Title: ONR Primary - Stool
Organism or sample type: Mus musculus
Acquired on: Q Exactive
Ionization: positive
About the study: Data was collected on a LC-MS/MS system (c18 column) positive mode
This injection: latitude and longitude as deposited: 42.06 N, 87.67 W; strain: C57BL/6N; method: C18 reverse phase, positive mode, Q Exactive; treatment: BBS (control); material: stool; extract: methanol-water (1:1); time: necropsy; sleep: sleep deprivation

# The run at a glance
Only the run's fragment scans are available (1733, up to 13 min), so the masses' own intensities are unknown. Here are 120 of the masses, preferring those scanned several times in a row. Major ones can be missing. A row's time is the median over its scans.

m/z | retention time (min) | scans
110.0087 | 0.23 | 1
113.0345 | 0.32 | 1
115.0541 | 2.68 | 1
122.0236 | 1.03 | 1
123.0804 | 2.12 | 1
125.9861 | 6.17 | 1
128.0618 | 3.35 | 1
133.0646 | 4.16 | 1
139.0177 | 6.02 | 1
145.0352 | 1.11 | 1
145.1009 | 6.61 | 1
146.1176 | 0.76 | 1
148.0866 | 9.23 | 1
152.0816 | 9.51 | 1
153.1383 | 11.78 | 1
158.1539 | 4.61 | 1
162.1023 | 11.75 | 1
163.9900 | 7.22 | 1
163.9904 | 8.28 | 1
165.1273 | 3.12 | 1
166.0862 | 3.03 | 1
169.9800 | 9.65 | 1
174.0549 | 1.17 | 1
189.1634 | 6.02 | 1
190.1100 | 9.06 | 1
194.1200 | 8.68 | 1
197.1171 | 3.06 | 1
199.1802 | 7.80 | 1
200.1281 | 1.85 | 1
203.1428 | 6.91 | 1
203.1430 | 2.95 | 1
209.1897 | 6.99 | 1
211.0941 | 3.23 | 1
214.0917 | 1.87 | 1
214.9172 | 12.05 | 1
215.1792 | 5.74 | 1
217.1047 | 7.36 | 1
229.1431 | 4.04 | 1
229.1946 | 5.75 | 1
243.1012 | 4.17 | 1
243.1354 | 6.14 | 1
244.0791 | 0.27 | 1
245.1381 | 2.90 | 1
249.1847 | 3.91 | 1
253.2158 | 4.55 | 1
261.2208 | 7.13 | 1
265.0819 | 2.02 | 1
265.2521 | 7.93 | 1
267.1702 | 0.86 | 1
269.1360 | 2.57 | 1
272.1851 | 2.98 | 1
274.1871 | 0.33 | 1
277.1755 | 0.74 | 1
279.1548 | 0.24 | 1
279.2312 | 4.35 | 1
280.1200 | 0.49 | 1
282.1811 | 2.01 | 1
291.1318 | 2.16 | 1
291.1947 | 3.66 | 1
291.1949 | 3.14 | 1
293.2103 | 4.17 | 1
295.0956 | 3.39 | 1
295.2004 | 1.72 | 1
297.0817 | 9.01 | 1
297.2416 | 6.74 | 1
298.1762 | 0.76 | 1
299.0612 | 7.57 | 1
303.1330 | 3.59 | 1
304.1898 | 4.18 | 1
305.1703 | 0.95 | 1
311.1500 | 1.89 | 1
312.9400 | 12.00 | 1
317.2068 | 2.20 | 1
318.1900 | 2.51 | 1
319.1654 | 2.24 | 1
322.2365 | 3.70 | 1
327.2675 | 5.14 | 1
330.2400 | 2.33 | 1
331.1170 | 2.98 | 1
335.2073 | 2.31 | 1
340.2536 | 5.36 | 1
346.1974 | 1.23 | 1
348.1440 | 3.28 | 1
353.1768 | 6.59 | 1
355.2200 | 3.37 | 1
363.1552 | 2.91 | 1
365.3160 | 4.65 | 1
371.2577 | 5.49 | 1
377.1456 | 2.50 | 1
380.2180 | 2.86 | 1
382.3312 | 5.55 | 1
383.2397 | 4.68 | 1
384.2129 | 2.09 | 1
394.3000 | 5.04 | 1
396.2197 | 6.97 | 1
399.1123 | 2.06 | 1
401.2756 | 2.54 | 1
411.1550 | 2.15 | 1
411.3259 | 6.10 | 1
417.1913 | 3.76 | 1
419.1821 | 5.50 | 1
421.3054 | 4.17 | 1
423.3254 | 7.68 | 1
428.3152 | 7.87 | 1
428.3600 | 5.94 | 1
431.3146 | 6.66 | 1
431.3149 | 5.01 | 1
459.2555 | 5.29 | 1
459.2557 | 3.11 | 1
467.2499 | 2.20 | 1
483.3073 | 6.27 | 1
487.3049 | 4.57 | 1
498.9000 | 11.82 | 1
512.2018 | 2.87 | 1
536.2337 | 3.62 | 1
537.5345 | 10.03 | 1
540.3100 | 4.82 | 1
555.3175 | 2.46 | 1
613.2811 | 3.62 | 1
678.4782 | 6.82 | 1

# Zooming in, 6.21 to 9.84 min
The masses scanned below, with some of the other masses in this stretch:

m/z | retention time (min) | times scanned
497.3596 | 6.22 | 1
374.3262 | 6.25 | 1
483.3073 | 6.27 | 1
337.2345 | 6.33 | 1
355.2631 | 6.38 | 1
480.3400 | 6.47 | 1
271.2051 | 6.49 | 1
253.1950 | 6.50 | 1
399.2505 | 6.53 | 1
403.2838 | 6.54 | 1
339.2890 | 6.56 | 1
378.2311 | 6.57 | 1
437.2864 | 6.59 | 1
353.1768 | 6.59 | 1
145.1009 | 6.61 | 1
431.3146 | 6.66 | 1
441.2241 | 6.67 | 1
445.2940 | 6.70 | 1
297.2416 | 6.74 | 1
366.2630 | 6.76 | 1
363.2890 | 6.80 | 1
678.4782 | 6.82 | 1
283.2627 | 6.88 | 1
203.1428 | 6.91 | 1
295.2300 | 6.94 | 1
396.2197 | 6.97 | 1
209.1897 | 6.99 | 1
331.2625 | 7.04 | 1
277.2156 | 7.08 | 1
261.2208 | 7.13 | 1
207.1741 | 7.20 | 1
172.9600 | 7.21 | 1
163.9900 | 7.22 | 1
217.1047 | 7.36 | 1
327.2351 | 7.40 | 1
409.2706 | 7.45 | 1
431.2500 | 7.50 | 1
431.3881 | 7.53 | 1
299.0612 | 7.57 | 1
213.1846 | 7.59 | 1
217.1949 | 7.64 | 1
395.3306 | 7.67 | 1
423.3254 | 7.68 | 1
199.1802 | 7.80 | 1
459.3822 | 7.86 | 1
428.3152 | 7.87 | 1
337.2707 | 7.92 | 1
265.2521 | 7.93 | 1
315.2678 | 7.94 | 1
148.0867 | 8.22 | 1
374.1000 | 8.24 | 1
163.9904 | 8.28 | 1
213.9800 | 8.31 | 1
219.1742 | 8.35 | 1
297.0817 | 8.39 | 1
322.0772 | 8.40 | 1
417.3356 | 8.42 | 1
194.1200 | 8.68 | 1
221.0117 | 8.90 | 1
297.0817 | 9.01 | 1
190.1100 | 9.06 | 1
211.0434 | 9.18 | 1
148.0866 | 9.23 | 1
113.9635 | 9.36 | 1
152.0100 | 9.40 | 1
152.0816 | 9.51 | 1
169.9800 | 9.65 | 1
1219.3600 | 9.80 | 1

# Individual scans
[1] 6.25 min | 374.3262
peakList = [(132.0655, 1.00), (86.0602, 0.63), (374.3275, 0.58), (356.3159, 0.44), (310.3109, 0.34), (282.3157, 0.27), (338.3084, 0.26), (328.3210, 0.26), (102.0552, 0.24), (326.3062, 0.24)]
Likely formula C21H43NO4 ([M+H]+, ion C21H44NO4+). Confidence 0.99.
Chance of each structure for C21H43NO4 [M+H]+: 20% CCCCCCCCCCCCCCCC(O)C(CO)NC(C)C(=O)O (in silico); 80% none of these
Annotated peaks: 86.0602 C4H8NO+; 102.0552 C4H8NO2+; 132.0655 C5H10NO3+; 282.3157 C19H40N+ (C2H4O4 lost); 310.3109 C20H40NO+ (CH2O2 + H2O lost); 326.3062 C20H40NO2+ (CH4O2 lost); 328.3210 C20H42NO2+ (CH2O2 lost); 356.3159 C21H42NO3+ (H2O lost); 374.3275 C21H44NO4+ (precursor)

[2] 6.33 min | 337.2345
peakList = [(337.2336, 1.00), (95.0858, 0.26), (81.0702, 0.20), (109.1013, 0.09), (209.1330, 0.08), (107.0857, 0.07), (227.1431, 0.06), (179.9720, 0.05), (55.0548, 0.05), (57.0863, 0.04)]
The ion is C18H34NaO4+. This ion alone may not settle the call. Confidence 0.96.
Annotated peaks: 55.0548 C4H7+; 81.0702 C6H9+; 95.0858 C7H11+; 107.0857 C8H11+; 109.1013 C8H13+; 337.2336 C18H34NaO4+ (precursor)

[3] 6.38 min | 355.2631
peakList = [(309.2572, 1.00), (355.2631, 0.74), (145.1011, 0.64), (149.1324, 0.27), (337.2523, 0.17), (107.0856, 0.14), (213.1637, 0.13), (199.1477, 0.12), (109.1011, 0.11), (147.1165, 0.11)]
12-Ketolithocholic acid, C24H38O4, [M+H-2H2O]+, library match (level 2). SMILES C12CCC3C(CC(=O)C4(C)C(C(C)CCC(=O)O)CCC34)C1(C)CCC(O)C2 Alternative with the same formula: CC(C=CC(=O)O)C1CCC2C3CCC4CC(O)CCC4(C)C3CC(O)C12C.
Annotated peaks: 107.0856 C8H11+; 109.1011 C8H13+; 145.1011 C11H13+; 147.1165 C11H15+; 149.1324 C11H17+; 199.1477 C15H19+; 213.1637 C16H21+; 309.2572 C23H33+ (CH2O2 lost); 337.2523 C24H33O+ (H2O lost); 355.2631 C24H35O2+ (precursor)

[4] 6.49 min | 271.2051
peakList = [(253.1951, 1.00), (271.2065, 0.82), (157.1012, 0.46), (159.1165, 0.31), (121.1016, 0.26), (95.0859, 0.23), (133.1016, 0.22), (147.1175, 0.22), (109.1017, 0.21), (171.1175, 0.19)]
The ion is C19H27O+. Confidence 1.00.
Annotated peaks: 95.0859 C7H11+; 109.1017 C8H13+; 121.1016 C9H13+; 133.1016 C10H13+; 147.1175 C11H15+; 157.1012 C12H13+; 159.1165 C12H15+; 171.1175 C13H15+; 253.1951 C19H25+ (H2O lost); 271.2065 C19H27O+ (precursor)

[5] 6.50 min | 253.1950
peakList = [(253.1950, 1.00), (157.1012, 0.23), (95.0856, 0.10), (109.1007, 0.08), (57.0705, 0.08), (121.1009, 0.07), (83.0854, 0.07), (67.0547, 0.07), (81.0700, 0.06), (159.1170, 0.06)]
The ion is C19H25+. Confidence 0.98.
Annotated peaks: 57.0705 C4H9+; 67.0547 C5H7+; 81.0700 C6H9+; 83.0854 C6H11+; 95.0856 C7H11+; 109.1007 C8H13+; 121.1009 C9H13+; 157.1012 C12H13+ (C7H12 lost); 159.1170 C12H15+ (C7H10 lost); 253.1950 C19H25+ (precursor)

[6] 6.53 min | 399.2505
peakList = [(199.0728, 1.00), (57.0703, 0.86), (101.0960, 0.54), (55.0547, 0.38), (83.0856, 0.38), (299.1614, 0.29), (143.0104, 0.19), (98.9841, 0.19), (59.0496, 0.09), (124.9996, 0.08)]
C18H39O7P, seen as [M+H]+; assigned to Tri(butoxyethyl)phosphate, CCCCOCCOP(=O)(OCCOCCCC)OCCOCCCC. Confidence 0.97.
Chance of each structure for C18H39O7P [M+H]+: 97% Tri(butoxyethyl)phosphate, CCCCOCCOP(=O)(OCCOCCCC)OCCOCCCC; 3% none of these
Annotated peaks: 55.0547 C4H7+; 57.0703 C4H9+ (*CCCC); 59.0496 C3H7O+; 83.0856 C6H11+; 98.9841 H4O4P+; 101.0960 C6H13O+ (*CCOCCCC); 124.9996 C2H6O4P+; 143.0104 C2H8O5P+; 199.0728 C6H16O5P+; 299.1614 C12H28O6P+ (*OP(=O)(OCCOCCCC)OCCOCCCC)

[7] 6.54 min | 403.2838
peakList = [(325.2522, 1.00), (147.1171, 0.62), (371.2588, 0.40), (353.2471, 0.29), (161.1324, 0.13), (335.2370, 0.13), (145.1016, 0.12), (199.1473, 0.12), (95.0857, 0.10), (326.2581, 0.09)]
Likely formula C25H38O4 ([M+H]+, ion C25H39O4+). Confidence 0.71.
Chance of each structure for C25H38O4 [M+H]+: 43% COC(=O)CCC(C)C1CCC2C3CCC4CC(=O)CCC4(C)C3CC(=O)C12C; 6% 5beta-Cholanic acid 3,7-dione methyl ester, COC(=O)CCC(C)C1CCC2C3C(=O)CC4CC(=O)CCC4(C)C3CCC12C; 51% none of these
Annotated peaks: 95.0857 C7H11+; 145.1016 C11H13+; 147.1171 C11H15+; 161.1324 C12H17+; 199.1473 C15H19+; 325.2522 C23H33O+ (C2H6O3 lost); 335.2370 C24H31O+; 353.2471 C24H33O2+; 371.2588 C24H35O3+ (CH4O lost)

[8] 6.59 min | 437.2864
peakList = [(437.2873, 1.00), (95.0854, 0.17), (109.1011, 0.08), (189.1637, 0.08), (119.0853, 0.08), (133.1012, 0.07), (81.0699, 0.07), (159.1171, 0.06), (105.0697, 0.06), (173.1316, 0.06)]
Low-mass fragments fit 159.1171 C12H15+, 133.1012 C10H13+, 119.0853 C9H11+, 109.1011 C8H13+, 105.0697 C8H9+, 95.0854 C7H11+, 81.0699 C6H9+. Formula candidates: C23H42NaO6+ 0.14.

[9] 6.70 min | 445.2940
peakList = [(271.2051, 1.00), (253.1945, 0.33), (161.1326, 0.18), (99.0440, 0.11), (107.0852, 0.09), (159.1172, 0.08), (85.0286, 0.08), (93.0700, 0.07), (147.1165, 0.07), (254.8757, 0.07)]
The ion is C27H41O5+. Confidence 1.00.
Annotated peaks: 85.0286 C4H5O2+; 93.0700 C7H9+; 99.0440 C5H7O2+; 107.0852 C8H11+; 147.1165 C11H15+; 159.1172 C12H15+; 161.1326 C12H17+; 253.1945 C19H25+; 271.2051 C19H27O+

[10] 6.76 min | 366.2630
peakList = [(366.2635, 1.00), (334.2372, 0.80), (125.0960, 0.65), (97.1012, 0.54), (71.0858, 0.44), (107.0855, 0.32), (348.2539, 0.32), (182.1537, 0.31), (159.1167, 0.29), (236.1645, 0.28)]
The ion is C21H36NO4+. Confidence 0.98.
Annotated peaks: 71.0858 C5H11+; 97.1012 C7H13+; 107.0855 C8H11+; 125.0960 C8H13O+; 159.1167 C12H15+; 182.1537 C11H20NO+; 236.1645 C14H22NO2+; 334.2372 C20H32NO3+ (CH4O lost); 348.2539 C21H34NO3+ (H2O lost); 366.2635 C21H36NO4+ (precursor)

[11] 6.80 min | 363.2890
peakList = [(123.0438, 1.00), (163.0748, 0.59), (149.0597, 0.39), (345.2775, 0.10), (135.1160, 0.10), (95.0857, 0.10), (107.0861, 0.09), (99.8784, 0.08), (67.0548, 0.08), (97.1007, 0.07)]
The ion is C23H39O3+. Confidence 0.99.
Annotated peaks: 67.0548 C5H7+; 95.0857 C7H11+; 97.1007 C7H13+; 107.0861 C8H11+; 123.0438 C7H7O2+; 135.1160 C10H15+; 149.0597 C9H9O2+; 163.0748 C10H11O2+; 345.2775 C23H37O2+ (H2O lost)

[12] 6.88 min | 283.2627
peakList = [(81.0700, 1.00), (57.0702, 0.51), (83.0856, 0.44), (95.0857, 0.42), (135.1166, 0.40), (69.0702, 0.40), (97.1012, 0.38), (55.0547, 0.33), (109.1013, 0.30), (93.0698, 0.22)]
Likely formula C18H34O2 ([M+H]+, ion C18H35O2+). Confidence 0.77.
Annotated peaks: 55.0547 C4H7+; 57.0702 C4H9+; 69.0702 C5H9+; 81.0700 C6H9+; 83.0856 C6H11+; 93.0698 C7H9+; 95.0857 C7H11+; 97.1012 C7H13+; 109.1013 C8H13+; 135.1166 C10H15+

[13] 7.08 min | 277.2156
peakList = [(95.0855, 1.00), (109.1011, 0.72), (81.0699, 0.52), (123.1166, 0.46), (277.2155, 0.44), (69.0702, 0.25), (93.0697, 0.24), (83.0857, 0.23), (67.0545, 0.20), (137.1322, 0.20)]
The ion is C18H29O2+. Confidence 1.00. Likely class: Fatty Acyls.
Annotated peaks: 67.0545 C5H7+; 69.0702 C5H9+; 81.0699 C6H9+; 83.0857 C6H11+; 93.0697 C7H9+; 95.0855 C7H11+; 109.1011 C8H13+; 123.1166 C9H15+; 137.1322 C10H17+; 277.2155 C18H29O2+ (precursor)

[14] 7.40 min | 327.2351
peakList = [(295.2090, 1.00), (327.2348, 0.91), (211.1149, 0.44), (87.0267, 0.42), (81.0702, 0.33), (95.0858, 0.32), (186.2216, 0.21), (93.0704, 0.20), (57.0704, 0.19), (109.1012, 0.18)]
Neutral losses: CH4O to 295.2090. Formula candidates: C19H35O2S+ 0.80. If C19H35O2S+: assigned product ions: 295.2090 C18H31OS+, 211.1149 C12H19OS+, 109.1012 C8H13+, 95.0858 C7H11+, 93.0704 C7H9+, 87.0267 C4H7S+, 81.0702 C6H9+, 57.0704 C4H9+.

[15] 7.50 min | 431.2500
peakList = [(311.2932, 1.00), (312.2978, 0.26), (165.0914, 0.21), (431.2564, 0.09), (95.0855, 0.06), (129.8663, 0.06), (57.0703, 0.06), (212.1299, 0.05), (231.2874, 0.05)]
Low-mass fragments fit 165.0914 C10H13O2+, 95.0855 C7H11+, 57.0703 C4H9+.

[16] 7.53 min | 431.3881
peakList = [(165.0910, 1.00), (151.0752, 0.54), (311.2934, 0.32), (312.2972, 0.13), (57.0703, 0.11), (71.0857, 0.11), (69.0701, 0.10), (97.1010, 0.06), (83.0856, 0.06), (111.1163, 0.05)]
Likely formula C29H50O2 ([M+H]+, ion C29H51O2+). Confidence 0.94.
Annotated peaks: 57.0703 C4H9+; 69.0701 C5H9+; 71.0857 C5H11+; 83.0856 C6H11+; 97.1010 C7H13+; 111.1163 C8H15+; 151.0752 C9H11O2+; 165.0910 C10H13O2+; 311.2934 C20H39O2+

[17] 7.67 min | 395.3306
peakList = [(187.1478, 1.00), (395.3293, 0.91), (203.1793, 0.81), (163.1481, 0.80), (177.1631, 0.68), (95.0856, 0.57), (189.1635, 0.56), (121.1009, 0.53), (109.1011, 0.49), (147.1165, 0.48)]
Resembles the [M+H]+ spectrum of 17(21)-Hopen-6-one (CC(C)C1=C2CCC3(C)C(CCC4C5(C)CCCC(C)(C)C5C(=O)CC43C)C2(C)CC1, m/z 425.3778); the precursor differs by -C2H6. Likely C28H42O, observed as [M+H]+. The scaffold is a hypothesis.
Annotated peaks: 95.0856 C7H11+; 109.1011 C8H13+; 121.1009 C9H13+; 147.1165 C11H15+; 163.1481 C12H19+; 177.1631 C13H21+; 187.1478 C14H19+; 189.1635 C14H21+; 203.1793 C15H23+; 395.3293 C28H43O+ (precursor)

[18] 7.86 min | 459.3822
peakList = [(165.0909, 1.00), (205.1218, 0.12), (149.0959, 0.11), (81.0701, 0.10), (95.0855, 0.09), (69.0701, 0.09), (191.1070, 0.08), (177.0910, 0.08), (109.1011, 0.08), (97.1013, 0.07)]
The ion is C30H51O3+. Confidence 1.00.
Annotated peaks: 69.0701 C5H9+; 81.0701 C6H9+; 95.0855 C7H11+; 97.1013 C7H13+; 109.1011 C8H13+; 149.0959 C10H13O+; 165.0909 C10H13O2+; 177.0910 C11H13O2+; 191.1070 C12H15O2+; 205.1218 C13H17O2+

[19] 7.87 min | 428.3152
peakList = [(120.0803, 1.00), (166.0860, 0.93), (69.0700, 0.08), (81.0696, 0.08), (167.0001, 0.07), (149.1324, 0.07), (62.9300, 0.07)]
Tentatively the lipid FA 18:2 amide of phenylalanine (C27H41NO3, [M+H]+). Confidence 0.66.
Annotated peaks: 69.0700 C5H9+; 81.0696 C6H9+; 120.0803 C8H10N+; 149.1324 C11H17+; 166.0860 C9H12NO2+

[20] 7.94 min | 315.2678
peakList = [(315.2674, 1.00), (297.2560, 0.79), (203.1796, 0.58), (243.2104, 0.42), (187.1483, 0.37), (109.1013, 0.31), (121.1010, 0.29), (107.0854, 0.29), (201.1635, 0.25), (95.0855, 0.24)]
The ion is C22H35O+. Confidence 1.00.
Annotated peaks: 95.0855 C7H11+; 107.0854 C8H11+; 109.1013 C8H13+; 121.1010 C9H13+; 187.1483 C14H19+; 201.1635 C15H21+; 203.1796 C15H23+; 243.2104 C18H27+ (C4H8O lost); 315.2674 C22H35O+ (precursor)

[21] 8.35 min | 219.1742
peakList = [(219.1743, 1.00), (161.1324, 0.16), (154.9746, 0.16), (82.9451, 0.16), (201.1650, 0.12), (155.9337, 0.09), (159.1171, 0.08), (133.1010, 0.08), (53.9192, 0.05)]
The ion is C15H23O+.

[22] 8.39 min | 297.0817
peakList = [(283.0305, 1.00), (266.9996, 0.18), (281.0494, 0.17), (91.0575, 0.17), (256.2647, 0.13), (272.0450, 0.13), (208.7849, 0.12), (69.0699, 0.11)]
Likely iron adduct ion: FeC10H25O4S+. Confidence 0.68.

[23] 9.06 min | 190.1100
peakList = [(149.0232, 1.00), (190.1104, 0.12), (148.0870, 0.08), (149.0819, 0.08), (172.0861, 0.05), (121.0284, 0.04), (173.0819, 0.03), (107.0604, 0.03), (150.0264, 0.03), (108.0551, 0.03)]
Low-mass fragments fit 149.0819 C7H9N4+, 148.0870 C8H10N3+.

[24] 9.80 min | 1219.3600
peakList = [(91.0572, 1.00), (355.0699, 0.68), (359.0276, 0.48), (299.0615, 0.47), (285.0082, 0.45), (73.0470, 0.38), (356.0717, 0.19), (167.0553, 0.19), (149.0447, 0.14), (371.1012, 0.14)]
Reads as siloxane background ion. Confidence 0.95.

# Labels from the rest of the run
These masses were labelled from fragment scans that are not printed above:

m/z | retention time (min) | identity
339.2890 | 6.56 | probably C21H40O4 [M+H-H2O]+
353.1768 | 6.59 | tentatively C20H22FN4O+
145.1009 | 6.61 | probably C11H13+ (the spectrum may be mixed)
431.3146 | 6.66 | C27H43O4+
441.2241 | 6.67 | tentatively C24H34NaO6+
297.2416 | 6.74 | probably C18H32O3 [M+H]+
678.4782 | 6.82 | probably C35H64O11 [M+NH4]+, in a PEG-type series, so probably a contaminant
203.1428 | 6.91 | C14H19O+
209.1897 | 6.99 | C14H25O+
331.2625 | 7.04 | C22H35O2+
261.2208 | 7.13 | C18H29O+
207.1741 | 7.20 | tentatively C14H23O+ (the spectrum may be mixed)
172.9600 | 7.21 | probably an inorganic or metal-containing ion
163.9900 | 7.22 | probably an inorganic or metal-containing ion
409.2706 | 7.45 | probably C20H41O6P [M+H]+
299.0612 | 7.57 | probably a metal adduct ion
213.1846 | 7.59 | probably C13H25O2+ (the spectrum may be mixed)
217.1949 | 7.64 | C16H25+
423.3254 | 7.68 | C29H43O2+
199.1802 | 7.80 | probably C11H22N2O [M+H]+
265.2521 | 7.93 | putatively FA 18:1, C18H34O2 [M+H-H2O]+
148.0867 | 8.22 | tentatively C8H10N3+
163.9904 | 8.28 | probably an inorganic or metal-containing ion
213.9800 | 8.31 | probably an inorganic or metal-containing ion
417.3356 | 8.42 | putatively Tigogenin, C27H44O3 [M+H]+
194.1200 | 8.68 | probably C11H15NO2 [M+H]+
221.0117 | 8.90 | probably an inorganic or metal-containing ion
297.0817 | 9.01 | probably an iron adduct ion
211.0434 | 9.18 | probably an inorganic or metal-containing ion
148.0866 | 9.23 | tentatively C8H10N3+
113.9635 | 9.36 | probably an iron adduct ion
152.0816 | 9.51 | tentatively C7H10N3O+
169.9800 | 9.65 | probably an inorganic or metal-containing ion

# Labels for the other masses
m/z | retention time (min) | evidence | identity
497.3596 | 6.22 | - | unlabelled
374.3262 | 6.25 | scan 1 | probably C21H43NO4 [M+H]+
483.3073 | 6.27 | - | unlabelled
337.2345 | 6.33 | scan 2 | probably C18H34NaO4+
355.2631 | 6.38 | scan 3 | putatively 12-Ketolithocholic acid or an isomer, C24H38O4 [M+H-2H2O]+
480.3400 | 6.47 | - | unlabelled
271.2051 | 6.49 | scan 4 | C19H27O+
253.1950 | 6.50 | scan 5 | C19H25+
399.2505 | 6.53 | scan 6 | Tri(butoxyethyl)phosphate, C18H39O7P [M+H]+, usually a lab contaminant
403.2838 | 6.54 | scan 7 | probably C25H38O4 [M+H]+
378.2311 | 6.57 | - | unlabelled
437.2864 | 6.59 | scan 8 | unlabelled
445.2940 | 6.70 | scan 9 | C27H41O5+
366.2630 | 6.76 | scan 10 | C21H36NO4+
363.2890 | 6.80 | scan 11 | C23H39O3+
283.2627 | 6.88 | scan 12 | probably C18H34O2 [M+H]+
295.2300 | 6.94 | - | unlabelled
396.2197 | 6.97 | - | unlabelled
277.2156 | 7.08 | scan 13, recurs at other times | C18H29O2+ (perhaps background, or a peak's tail)
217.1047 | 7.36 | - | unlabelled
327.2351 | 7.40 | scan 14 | unlabelled
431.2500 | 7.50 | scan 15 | unlabelled
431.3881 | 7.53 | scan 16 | probably C29H50O2 [M+H]+
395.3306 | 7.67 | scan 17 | probably C28H42O [M+H]+
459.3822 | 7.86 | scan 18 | C30H51O3+
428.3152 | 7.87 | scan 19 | tentatively FA 18:2 amide of phenylalanine, C27H41NO3 [M+H]+
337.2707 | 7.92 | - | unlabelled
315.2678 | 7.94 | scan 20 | C22H35O+
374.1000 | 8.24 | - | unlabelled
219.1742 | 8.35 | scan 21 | probably C15H23O+
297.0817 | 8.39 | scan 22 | probably an iron adduct ion
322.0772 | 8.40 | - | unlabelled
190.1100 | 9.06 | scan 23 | unlabelled
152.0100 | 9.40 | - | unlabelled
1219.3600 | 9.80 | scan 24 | probably a siloxane background ion